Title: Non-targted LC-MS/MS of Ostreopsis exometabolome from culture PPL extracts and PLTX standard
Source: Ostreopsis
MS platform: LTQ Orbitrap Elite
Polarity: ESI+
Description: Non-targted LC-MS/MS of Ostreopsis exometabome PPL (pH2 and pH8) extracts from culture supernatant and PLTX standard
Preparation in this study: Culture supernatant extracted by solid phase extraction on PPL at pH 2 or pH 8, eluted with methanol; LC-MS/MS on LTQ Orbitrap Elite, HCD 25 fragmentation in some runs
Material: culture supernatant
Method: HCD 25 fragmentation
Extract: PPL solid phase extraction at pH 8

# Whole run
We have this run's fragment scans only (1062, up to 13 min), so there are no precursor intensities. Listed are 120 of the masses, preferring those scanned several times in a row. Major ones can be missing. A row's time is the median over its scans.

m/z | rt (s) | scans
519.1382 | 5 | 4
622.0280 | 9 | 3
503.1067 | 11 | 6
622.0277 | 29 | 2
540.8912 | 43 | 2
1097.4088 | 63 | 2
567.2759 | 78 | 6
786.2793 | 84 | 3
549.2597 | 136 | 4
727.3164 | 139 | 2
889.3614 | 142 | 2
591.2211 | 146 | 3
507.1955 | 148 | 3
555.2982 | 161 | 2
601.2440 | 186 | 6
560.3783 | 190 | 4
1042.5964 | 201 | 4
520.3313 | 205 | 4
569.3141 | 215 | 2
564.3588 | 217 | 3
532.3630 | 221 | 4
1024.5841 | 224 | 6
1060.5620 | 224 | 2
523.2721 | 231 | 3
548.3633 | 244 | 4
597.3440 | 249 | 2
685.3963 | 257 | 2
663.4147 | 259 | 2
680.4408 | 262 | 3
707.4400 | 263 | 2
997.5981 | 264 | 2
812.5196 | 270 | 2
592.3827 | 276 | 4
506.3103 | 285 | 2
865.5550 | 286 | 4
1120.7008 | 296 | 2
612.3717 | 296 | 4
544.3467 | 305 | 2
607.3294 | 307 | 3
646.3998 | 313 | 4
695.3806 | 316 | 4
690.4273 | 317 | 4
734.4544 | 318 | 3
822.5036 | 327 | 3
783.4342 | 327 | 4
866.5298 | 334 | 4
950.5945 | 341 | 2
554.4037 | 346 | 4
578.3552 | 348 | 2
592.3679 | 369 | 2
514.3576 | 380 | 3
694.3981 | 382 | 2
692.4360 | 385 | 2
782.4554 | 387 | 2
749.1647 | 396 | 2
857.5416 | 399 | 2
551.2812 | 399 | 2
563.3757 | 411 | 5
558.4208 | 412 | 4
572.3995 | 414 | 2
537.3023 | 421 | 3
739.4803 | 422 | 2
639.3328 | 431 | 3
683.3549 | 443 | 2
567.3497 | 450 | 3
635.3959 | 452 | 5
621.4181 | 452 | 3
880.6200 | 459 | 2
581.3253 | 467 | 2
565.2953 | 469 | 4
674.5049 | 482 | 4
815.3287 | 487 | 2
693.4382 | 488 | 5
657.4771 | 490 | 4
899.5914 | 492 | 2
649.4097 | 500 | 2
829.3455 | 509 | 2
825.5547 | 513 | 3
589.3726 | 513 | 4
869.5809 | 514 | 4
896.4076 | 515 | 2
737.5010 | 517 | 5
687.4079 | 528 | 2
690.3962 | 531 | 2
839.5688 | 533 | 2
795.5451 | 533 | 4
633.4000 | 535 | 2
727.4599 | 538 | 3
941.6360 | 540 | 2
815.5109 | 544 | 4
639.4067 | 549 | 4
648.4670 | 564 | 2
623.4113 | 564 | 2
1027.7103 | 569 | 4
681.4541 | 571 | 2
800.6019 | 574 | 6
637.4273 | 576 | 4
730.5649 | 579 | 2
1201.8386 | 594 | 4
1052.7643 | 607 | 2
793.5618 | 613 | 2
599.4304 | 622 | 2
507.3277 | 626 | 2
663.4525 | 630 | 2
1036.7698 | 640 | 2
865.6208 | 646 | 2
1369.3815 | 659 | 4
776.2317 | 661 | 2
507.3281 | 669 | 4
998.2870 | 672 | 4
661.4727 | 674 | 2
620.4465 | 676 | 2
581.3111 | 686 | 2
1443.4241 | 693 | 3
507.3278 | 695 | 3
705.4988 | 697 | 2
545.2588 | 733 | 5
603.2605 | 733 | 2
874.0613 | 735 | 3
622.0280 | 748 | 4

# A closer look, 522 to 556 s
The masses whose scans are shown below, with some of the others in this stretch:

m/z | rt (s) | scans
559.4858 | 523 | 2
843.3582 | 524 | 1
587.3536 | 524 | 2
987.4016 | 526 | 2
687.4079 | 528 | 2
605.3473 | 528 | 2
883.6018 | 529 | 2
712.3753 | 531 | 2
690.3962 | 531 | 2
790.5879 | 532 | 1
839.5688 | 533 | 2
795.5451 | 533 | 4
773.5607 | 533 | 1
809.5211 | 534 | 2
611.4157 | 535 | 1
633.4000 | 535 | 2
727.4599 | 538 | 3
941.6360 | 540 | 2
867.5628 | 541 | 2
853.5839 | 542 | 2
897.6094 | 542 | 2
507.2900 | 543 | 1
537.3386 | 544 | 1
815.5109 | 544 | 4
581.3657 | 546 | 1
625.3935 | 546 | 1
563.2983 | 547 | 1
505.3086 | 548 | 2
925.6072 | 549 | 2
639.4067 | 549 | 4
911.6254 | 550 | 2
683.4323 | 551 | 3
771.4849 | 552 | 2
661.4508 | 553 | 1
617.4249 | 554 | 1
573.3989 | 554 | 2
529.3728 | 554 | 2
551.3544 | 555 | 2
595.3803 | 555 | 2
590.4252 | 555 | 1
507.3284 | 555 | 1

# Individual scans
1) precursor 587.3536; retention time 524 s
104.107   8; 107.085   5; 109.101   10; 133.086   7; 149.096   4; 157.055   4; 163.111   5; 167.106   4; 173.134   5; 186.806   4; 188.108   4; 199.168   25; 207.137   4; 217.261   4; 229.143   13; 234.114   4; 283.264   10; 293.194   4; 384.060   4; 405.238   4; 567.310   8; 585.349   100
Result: By mass alone: 109.101 C8H13+, 104.107 C5H14NO+.

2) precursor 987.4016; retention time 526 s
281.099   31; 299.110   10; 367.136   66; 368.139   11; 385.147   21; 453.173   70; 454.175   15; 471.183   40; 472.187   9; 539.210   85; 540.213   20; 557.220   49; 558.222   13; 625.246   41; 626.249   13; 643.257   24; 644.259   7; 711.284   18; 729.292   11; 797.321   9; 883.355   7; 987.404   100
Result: Likely formula C44H68O23 ([M+Na]+, ion C44H68NaO23+). Confidence 0.97. Class: Carboxylic acids and derivatives.
Assigned peaks:
m/z 281.099 C12H18NaO6+
m/z 299.110 C12H20NaO7+
m/z 367.136 C16H24NaO8+
m/z 385.147 C16H26NaO9+
m/z 987.404 C44H68NaO23+ (precursor)
Possible structures for C44H68O23 [M+Na]+ (probability):
20% CC(O)CC(=O)OC(C)CC(=O)OC(C)CC(=O)OC(C)CC(=O)OC(C)CC(=O)OC(C)CC(=O)OC(C)CC(=O)OC(C)CC(=O)OC(C)CC(=O)OC(C)CC(=O)OC(C)CC(=O)O (in silico)
80% other

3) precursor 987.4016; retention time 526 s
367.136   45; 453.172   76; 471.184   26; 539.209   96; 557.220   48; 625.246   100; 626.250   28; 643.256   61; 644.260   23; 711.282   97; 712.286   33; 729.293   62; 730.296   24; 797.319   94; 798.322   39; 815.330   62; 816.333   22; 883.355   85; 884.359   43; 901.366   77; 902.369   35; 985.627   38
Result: Likely formula C44H68O23 ([M+Na]+, ion C44H68NaO23+). Confidence 0.84.
Assigned peaks:
m/z 367.136 C16H24NaO8+
m/z 884.359 C40H61NaO20+•
Possible structures for C44H68O23 [M+Na]+ (probability):
15% CC(O)CC(=O)OC(C)CC(=O)OC(C)CC(=O)OC(C)CC(=O)OC(C)CC(=O)OC(C)CC(=O)OC(C)CC(=O)OC(C)CC(=O)OC(C)CC(=O)OC(C)CC(=O)OC(C)CC(=O)O (in silico)
85% other

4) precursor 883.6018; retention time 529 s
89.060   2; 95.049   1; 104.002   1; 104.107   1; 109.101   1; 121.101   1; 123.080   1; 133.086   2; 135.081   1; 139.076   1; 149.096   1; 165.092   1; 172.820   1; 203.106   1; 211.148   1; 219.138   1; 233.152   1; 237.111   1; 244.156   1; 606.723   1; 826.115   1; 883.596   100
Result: By mass alone: 149.096 C10H13O+, 139.076 C8H11O2+, 123.080 C8H11O+, 121.101 C9H13+, 109.101 C8H13+, 104.107 C5H14NO+, 95.049 C6H7O+, 89.060 C4H9O2+. Commonly read as 104.107 (choline), 89.060 (polyethylene glycol unit), though other structures fit.

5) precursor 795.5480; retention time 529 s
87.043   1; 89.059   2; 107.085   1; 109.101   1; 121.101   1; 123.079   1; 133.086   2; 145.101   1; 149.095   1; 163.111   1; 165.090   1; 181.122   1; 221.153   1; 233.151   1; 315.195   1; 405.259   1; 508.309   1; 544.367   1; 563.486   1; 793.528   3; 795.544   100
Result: By mass alone: 163.111 C11H15O+, 145.101 C11H13+, 121.101 C9H13+, 109.101 C8H13+, 107.085 C8H11+, 89.059 C4H9O2+, 87.043 C4H7O2+. Commonly read as 89.059 (polyethylene glycol unit), though other structures fit.

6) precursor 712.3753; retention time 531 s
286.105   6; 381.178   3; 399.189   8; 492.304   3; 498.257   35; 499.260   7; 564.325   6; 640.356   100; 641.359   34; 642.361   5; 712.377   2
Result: Likely formula C36H55N3O10 ([M+Na]+, ion C36H55N3NaO10+). This scan alone may not settle the call. Confidence 0.76.
Assigned peaks:
m/z 286.105 C14H17NNaO4+
m/z 399.189 C20H28N2NaO5+
m/z 712.377 C36H55N3NaO10+ (precursor)

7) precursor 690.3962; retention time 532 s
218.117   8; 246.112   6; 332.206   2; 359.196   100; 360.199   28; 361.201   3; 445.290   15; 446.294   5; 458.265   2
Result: Likely formula C36H55N3O10 ([M+H]+, ion C36H56N3O10+). Another ion of the same compound would help confirm this. Confidence 0.75.
Assigned peaks:
m/z 218.117 C13H16NO2+
m/z 246.112 C14H16NO3+
m/z 359.196 C20H27N2O4+
m/z 445.290 C22H41N2O7+

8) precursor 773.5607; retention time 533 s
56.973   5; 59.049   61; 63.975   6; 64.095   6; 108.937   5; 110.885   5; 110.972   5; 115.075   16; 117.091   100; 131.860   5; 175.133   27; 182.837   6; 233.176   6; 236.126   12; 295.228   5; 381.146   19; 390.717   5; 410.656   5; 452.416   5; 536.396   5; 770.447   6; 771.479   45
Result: Likely CC(O)COC(C)COC(C)COC(C)COC(C)COC(C)COC(C)COC(C)COC(C)COC(C)COC(C)COC(C)COC(C)CO (C39H80O14, [M+H]+). Confidence 0.72. Class: Organooxygen compounds.
Assigned peaks:
m/z 59.049 C3H7O+
m/z 115.075 C6H11O2+
m/z 117.091 C6H13O2+
m/z 175.133 C9H19O3+
m/z 233.176 C12H25O4+
m/z 295.228 C18H31O3+
Possible structures for C39H80O14 [M+H]+ (probability):
72% CC(O)COC(C)COC(C)COC(C)COC(C)COC(C)COC(C)COC(C)COC(C)COC(C)COC(C)COC(C)COC(C)CO
28% other

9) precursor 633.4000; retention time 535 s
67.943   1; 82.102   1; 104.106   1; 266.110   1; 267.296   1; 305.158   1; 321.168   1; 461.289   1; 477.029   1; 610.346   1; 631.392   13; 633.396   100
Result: Ion formula probably C34H58NaO9+. Another ion of the same compound would help confirm this.

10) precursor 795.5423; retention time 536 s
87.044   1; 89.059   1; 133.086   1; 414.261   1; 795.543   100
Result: Comes out with scan 8, and together they fit one molecule, C39H80O14, as [M+H]+ there and [M+Na]+ here. [M+Na]+ of C39H80O14; best candidate, uncertain: CC(O)COC(C)COC(C)COC(C)COC(C)COC(C)COC(C)COC(C)COC(C)COC(C)COC(C)COC(C)COC(C)CO. Another ion of the same compound would help confirm this. Confidence 0.63.
Assigned peaks:
m/z 87.044 C4H7O2+
m/z 89.059 C4H9O2+
m/z 414.261 C22H38O7+•
m/z 795.543 C39H80NaO14+ (precursor)

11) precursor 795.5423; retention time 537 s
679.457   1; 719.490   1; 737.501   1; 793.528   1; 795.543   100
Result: Elutes with scan 8, and the two masses fit one molecule, C39H80O14, as [M+H]+ there and [M+Na]+ here. [M+Na]+ of C39H80O14; best candidate, uncertain: CC(O)COC(C)COC(C)COC(C)COC(C)COC(C)COC(C)COC(C)COC(C)COC(C)COC(C)COC(C)COC(C)CO. Another ion of the same compound would help confirm this. Confidence 0.66.
Assigned peaks:
m/z 679.457 C33H68NaO12+
m/z 795.543 C39H80NaO14+ (precursor)

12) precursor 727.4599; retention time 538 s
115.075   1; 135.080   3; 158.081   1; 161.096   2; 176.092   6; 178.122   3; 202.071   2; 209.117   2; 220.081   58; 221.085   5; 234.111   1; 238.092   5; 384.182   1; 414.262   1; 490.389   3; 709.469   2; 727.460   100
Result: Ion formula probably C37H68NaO12+. Another ion of the same compound would help confirm this.

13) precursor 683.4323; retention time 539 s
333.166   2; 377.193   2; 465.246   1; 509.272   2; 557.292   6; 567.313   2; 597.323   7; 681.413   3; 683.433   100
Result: Ion formula probably C35H64NaO11+. Another ion of the same compound would help confirm this. Confidence 0.59.
Assigned peaks:
m/z 333.166 C17H26NaO5+
m/z 377.193 C19H30NaO6+
m/z 465.246 C23H38NaO8+
m/z 509.272 C25H42NaO9+
m/z 557.292 C26H46NaO11+
m/z 567.313 C28H48NaO10+
m/z 597.323 C29H50NaO11+
m/z 683.433 C35H64NaO11+ (precursor)

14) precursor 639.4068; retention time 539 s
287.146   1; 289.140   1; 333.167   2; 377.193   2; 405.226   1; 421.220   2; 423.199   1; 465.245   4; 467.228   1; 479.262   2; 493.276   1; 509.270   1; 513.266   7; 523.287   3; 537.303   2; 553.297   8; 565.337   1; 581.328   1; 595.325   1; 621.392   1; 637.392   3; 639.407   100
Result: Ion formula probably C33H60NaO10+. Confidence 0.59.
Assigned peaks:
m/z 287.146 C12H24NaO6+
m/z 289.140 C15H22NaO4+
m/z 333.167 C17H26NaO5+
m/z 377.193 C19H30NaO6+
m/z 405.226 C21H34NaO6+
m/z 421.220 C21H34NaO7+
m/z 423.199 C20H32NaO8+
m/z 465.245 C23H38NaO8+
m/z 479.262 C24H40NaO8+
m/z 493.276 C25H42NaO8+
m/z 509.270 C25H42NaO9+
m/z 513.266 C24H42NaO10+
m/z 523.287 C26H44NaO9+
m/z 537.303 C27H46NaO9+
m/z 553.297 C27H46NaO10+
m/z 581.328 C29H50NaO10+
m/z 639.407 C33H60NaO10+ (precursor)
Possible structures for C33H60O10 [M+Na]+ (probability):
10% Nonoxynol-9, CCCCCCCCCc1ccc(OCCOCCOCCOCCOCCOCCOCCOCCOCCO)cc1
90% other

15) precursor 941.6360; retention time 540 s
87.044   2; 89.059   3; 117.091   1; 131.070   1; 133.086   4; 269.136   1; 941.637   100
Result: By mass alone: 131.070 C6H11O3+, 117.091 C6H13O2+, 89.059 C4H9O2+, 87.044 C4H7O2+. Commonly read as 89.059 (polyethylene glycol unit), though other structures fit.

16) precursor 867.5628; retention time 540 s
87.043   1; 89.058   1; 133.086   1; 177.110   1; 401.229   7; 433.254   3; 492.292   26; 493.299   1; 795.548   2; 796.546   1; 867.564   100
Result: Ion formula probably C44H83O16+. Another ion of the same compound would help confirm this. Confidence 0.58.
Assigned peaks:
m/z 433.254 C32H33O+
m/z 795.548 C41H79O14+
m/z 867.564 C44H83O16+ (precursor)

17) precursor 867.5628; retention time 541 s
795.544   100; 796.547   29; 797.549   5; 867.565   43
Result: Ion formula probably C44H83O16+. Another ion of the same compound would help confirm this. Confidence 0.58.
Assigned peaks:
m/z 795.544 C41H79O14+
m/z 867.565 C44H83O16+ (precursor)

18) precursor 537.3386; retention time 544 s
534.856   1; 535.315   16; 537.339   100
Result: Composition C28H50NaO8+; not identified further. This scan alone may not settle the call.

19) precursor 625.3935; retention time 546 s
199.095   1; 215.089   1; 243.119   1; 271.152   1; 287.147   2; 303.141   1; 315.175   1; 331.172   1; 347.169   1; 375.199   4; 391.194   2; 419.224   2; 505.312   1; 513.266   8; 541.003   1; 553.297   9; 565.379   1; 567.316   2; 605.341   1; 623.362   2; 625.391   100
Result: Likely formula C32H58O10 ([M+Na]+, ion C32H58NaO10+). Confidence 0.96. Class: Benzene and substituted derivatives.
Assigned peaks:
m/z 199.095 C8H16NaO4+
m/z 215.089 C8H16NaO5+
m/z 243.119 C10H20NaO5+
m/z 271.152 C12H24NaO5+
m/z 287.147 C12H24NaO6+
m/z 303.141 C12H24NaO7+
m/z 315.175 C23H23O+
m/z 331.172 C14H28NaO7+
m/z 347.169 C16H27O8+
m/z 419.224 C18H36NaO9+
m/z 505.312 C27H46NaO7+
m/z 513.266 C24H42NaO10+
m/z 553.297 C27H46NaO10+
m/z 567.316 C28H48NaO10+
m/z 625.391 C32H58NaO10+ (precursor)
Possible structures for C32H58O10 [M+Na]+ (probability):
47% Igepal CA, CC(C)(C)CC(C)(C)c1ccc(OCCOCCOCCOCCOCCOCCOCCOCCOCCO)cc1
53% other

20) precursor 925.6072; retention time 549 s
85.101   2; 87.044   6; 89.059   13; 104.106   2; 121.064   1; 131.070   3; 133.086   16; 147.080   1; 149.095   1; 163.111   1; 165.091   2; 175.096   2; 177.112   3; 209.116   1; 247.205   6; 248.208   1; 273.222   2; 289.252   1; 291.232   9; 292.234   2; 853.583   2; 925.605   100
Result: [M+H]+ of C47H88O17; best candidate, uncertain: CCCCCCCCCc1ccc(OCCOCCOCCOCCOCCOCCOCCOCCOCCOCCOCCOCCOCCOCCOCCOCCO)cc1. Confidence 0.57.
Assigned peaks:
m/z 85.101 C6H13+
m/z 87.044 C4H7O2+
m/z 89.059 C4H9O2+
m/z 121.064 C8H9O+
m/z 131.070 C6H11O3+
m/z 147.080 C10H11O+
m/z 149.095 C10H13O+
m/z 163.111 C11H15O+
m/z 165.091 C10H13O2+
m/z 175.096 C8H15O4+
m/z 177.112 C8H17O4+
m/z 247.205 C17H27O+
m/z 273.222 C19H29O+
m/z 289.252 C20H33O+
m/z 291.232 C19H31O2+
m/z 853.583 C44H85O15+
m/z 925.605 C47H89O17+ (precursor)
Possible structures for C47H88O17 [M+H]+ (probability):
57% CCCCCCCCCc1ccc(OCCOCCOCCOCCOCCOCCOCCOCCOCCOCCOCCOCCOCCOCCOCCOCCO)cc1
43% other

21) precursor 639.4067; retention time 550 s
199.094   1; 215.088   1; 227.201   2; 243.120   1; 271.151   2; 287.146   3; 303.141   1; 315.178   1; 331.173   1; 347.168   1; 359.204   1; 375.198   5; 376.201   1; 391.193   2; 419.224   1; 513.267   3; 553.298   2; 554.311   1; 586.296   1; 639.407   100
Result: Likely formula C33H60O10 ([M+Na]+, ion C33H60NaO10+). Confidence 0.88. Class: Benzene and substituted derivatives. This scan alone may not settle the call.
Assigned peaks:
m/z 199.094 C8H16NaO4+
m/z 215.088 C8H16NaO5+
m/z 227.201 C14H27O2+
m/z 243.120 C10H20NaO5+
m/z 271.151 C12H24NaO5+
m/z 287.146 C12H24NaO6+
m/z 303.141 C12H24NaO7+
m/z 315.178 C14H28NaO6+
m/z 331.173 C14H28NaO7+
m/z 347.168 C14H28NaO8+
m/z 359.204 C16H32NaO7+
m/z 375.198 C16H32NaO8+
m/z 391.193 C16H32NaO9+
m/z 419.224 C18H36NaO9+
m/z 513.267 C24H42NaO10+
m/z 553.298 C27H46NaO10+
m/z 639.407 C33H60NaO10+ (precursor)
Possible structures for C33H60O10 [M+Na]+ (probability):
10% COCCOCCOCCOCCOCCOCCOCCOCCOCCOc1ccc(C(C)(C)CC(C)(C)C)cc1 (in silico)
4% CC(C)(C)CC(C)(C)c1ccc(OCCOCCOCCOCCOCCOCCCOCCOCCOCCO)cc1 (in silico)
86% other

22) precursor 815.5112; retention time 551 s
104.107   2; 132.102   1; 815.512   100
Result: Composition C41H76NaO14+; not identified further. Another ion of the same compound would help confirm this.

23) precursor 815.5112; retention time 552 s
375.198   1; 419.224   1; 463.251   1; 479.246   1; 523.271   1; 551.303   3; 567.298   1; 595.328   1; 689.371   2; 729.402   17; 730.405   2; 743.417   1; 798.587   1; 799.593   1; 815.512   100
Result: Tentatively CCCCCCCCCc1ccc(OCCOCCOCCOCCOCCOCCOCCOCCOCCOCCOCCOCCOCCO)cc1 or a related isomer (C41H76O14, [M+Na]+). Another ion of the same compound would help confirm this. Confidence 0.51.
Assigned peaks:
m/z 375.198 C16H32NaO8+
m/z 523.271 C22H44NaO12+
m/z 689.371 C32H58NaO14+
m/z 729.402 C35H62NaO14+
m/z 743.417 C36H64NaO14+
m/z 815.512 C41H76NaO14+ (precursor)

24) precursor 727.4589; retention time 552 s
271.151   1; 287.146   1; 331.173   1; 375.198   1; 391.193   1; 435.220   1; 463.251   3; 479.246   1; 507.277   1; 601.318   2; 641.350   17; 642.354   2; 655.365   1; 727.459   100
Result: Tentatively CCCCCCCCCc1ccc(OCCOCCOCCOCCOCCOCCOCCOCCOCCOCCOCCO)cc1 or a related isomer (C37H68O12, [M+Na]+). Another ion of the same compound would help confirm this. Confidence 0.51.
Assigned peaks:
m/z 287.146 C12H24NaO6+
m/z 375.198 C16H32NaO8+
m/z 601.318 C28H50NaO12+
m/z 641.350 C31H54NaO12+
m/z 655.365 C32H56NaO12+
m/z 727.459 C37H68NaO12+ (precursor)

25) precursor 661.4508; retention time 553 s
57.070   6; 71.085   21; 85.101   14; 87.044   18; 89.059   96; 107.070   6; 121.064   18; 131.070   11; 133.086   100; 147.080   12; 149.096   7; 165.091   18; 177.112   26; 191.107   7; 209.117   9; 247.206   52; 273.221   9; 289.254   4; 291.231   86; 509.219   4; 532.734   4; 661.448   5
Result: Tentatively CCCCCCCCCc1ccc(OCCOCCOCCOCCOCCOCCOCCOCCOCCOCCO)cc1 or a related isomer (C35H64O11, [M+H]+). Confidence 0.52. Class: Phenol ethers.
Assigned peaks:
m/z 57.070 C4H9+
m/z 71.085 C5H11+
m/z 85.101 C6H13+
m/z 87.044 C4H7O2+
m/z 89.059 C4H9O2+
m/z 107.070 C4H11O3+
m/z 121.064 C8H9O+
m/z 131.070 C6H11O3+
m/z 147.080 C10H11O+
m/z 149.096 C10H13O+
m/z 165.091 C10H13O2+
m/z 177.112 C8H17O4+
m/z 191.107 C12H15O2+
m/z 209.117 C12H17O3+
m/z 247.206 C17H27O+
m/z 273.221 C19H29O+
m/z 291.231 C19H31O2+
m/z 661.448 C35H65O11+ (precursor)
Possible structures for C35H64O11 [M+H]+ (probability):
33% CCCCCCCCCc1ccc(OCCOCCOCCOCCOCCOCCOCCOCCOCCOCCO)cc1
8% CC(C)CC(C)CC(C)c1ccc(OCCOCCOCCOCCOCCOCCOCCOCCOCCOCCO)cc1
6% CC(C)C(C)CC(C)(C)c1ccc(OCCOCCOCCOCCOCCOCCOCCOCCOCCOCCO)cc1
4% CCCCCCC(C)(C)c1ccc(OCCOCCOCCOCCOCCOCCOCCOCCOCCOCCO)cc1
3% CCCCCCCCCc1ccccc1OCCOCCOCCOCCOCCOCCOCCOCCOCCOCCO
46% other

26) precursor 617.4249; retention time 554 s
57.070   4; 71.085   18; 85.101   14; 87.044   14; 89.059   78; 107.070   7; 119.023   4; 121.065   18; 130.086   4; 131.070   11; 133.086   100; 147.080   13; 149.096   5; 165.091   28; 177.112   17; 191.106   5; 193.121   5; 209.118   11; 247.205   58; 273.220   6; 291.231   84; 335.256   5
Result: Elutes with scan 21, and the two masses fit one molecule, C33H60O10, as [M+Na]+ there and [M+H]+ here. C33H60O10, [M+H]+: Nonoxynol-9 or an isomer (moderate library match). CCCCCCCCCc1ccc(OCCOCCOCCOCCOCCOCCOCCOCCOCCO)cc1. Class: Benzenoids / Phenol ethers.
Assigned peaks:
m/z 121.065 C8H9O+
m/z 147.080 C10H11O+
m/z 149.096 C10H13O+
m/z 165.091 C10H13O2+
m/z 177.112 C8H17O4+
m/z 247.205 C17H27O+
m/z 273.220 C19H29O+
m/z 291.231 C19H31O2+

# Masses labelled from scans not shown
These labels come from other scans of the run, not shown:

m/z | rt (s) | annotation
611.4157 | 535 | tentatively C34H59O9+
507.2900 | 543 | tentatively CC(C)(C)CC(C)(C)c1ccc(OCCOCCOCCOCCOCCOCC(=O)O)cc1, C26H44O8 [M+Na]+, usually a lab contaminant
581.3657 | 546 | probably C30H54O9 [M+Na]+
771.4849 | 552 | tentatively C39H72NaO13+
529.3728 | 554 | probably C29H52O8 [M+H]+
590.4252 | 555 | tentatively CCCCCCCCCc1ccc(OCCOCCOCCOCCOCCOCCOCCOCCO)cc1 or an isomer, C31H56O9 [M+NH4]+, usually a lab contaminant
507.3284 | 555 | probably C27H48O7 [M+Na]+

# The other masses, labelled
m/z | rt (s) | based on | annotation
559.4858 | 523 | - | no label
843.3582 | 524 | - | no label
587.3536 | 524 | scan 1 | no label
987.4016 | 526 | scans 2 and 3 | probably C44H68O23 [M+Na]+
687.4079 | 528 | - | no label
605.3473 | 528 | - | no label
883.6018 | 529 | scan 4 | no label
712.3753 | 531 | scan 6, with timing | probably [M+Na]+ of the molecule that gives 690.3962 (C36H55N3O10)
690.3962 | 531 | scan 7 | probably C36H55N3O10 [M+H]+
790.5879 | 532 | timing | probably [M+NH4]+ of the molecule that gives 773.5607 (C39H80O14), usually a lab contaminant
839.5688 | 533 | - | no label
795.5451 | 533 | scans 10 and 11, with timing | probably [M+Na]+ of the molecule that gives 773.5607 (C39H80O14), usually a lab contaminant
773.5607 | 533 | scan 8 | likely CC(O)COC(C)COC(C)COC(C)COC(C)COC(C)COC(C)COC(C)COC(C)COC(C)COC(C)COC(C)COC(C)CO, C39H80O14 [M+H]+, usually a lab contaminant
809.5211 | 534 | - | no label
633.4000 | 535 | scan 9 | tentatively C34H58NaO9+
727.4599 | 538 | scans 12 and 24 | tentatively CCCCCCCCCc1ccc(OCCOCCOCCOCCOCCOCCOCCOCCOCCOCCOCCO)cc1 or an isomer, C37H68O12 [M+Na]+, usually a lab contaminant
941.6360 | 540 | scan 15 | no label
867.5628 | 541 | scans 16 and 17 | tentatively C44H83O16+
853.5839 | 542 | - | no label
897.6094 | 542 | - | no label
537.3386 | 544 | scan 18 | probably C28H50NaO8+
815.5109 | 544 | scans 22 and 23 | tentatively CCCCCCCCCc1ccc(OCCOCCOCCOCCOCCOCCOCCOCCOCCOCCOCCOCCOCCO)cc1 or an isomer, C41H76O14 [M+Na]+, usually a lab contaminant
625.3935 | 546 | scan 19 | probably C32H58O10 [M+Na]+
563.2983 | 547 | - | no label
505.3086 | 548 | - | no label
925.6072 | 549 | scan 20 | tentatively CCCCCCCCCc1ccc(OCCOCCOCCOCCOCCOCCOCCOCCOCCOCCOCCOCCOCCOCCOCCOCCO)cc1, C47H88O17 [M+H]+, usually a lab contaminant
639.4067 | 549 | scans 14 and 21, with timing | probably [M+Na]+ of the molecule that gives 617.4249 (tentatively Nonoxynol-9 or an isomer), usually a lab contaminant
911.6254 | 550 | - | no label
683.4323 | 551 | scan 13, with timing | probably [M+Na]+ of the molecule that gives 661.4508 (C35H64O11), usually a lab contaminant
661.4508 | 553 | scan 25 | tentatively CCCCCCCCCc1ccc(OCCOCCOCCOCCOCCOCCOCCOCCOCCOCCO)cc1 or an isomer, C35H64O11 [M+H]+, usually a lab contaminant
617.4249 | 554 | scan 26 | tentatively Nonoxynol-9 or an isomer, C33H60O10 [M+H]+, usually a lab contaminant
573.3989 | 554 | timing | probably [M+H]+ of the molecule that gives 590.4252 (tentatively CCCCCCCCCc1ccc(OCCOCCOCCOCCOCCOCCOCCOCCO)cc1 or an isomer), usually a lab contaminant
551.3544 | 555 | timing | probably [M+Na]+ of the molecule that gives 529.3728 (C29H52O8)
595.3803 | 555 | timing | probably [M+Na]+ of the molecule that gives 590.4252 (tentatively CCCCCCCCCc1ccc(OCCOCCOCCOCCOCCOCCOCCOCCO)cc1 or an isomer), usually a lab contaminant

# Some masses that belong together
- At 531 s, 2 masses probably come from one molecule, C36H55N3O10: 690.3962 [M+H]+ and 712.3753 [M+Na]+.
- At 533 s, 3 masses probably come from one molecule, likely CC(O)COC(C)COC(C)COC(C)COC(C)COC(C)COC(C)COC(C)COC(C)COC(C)COC(C)COC(C)COC(C)CO (C39H80O14), usually a lab contaminant: 773.5607 [M+H]+, 795.5451 [M+Na]+ and 790.5879 [M+NH4]+.
- At 553 s, 2 masses probably come from one molecule, tentatively CCCCCCCCCc1ccc(OCCOCCOCCOCCOCCOCCOCCOCCOCCOCCO)cc1 or an isomer (C35H64O11), usually a lab contaminant: 661.4508 [M+H]+ and 683.4323 [M+Na]+.
- At 554 s, 2 masses probably come from one molecule, tentatively Nonoxynol-9 or an isomer (C33H60O10), usually a lab contaminant: 617.4249 [M+H]+ and 639.4067 [M+Na]+.
- At 554 s, 2 masses probably come from one molecule, C29H52O8: 529.3728 [M+H]+ and 551.3544 [M+Na]+.
- At 555 s, 3 masses probably come from one molecule, tentatively CCCCCCCCCc1ccc(OCCOCCOCCOCCOCCOCCOCCOCCO)cc1 or an isomer (C31H56O9), usually a lab contaminant: 590.4252 [M+NH4]+, 573.3989 [M+H]+ and 595.3803 [M+Na]+.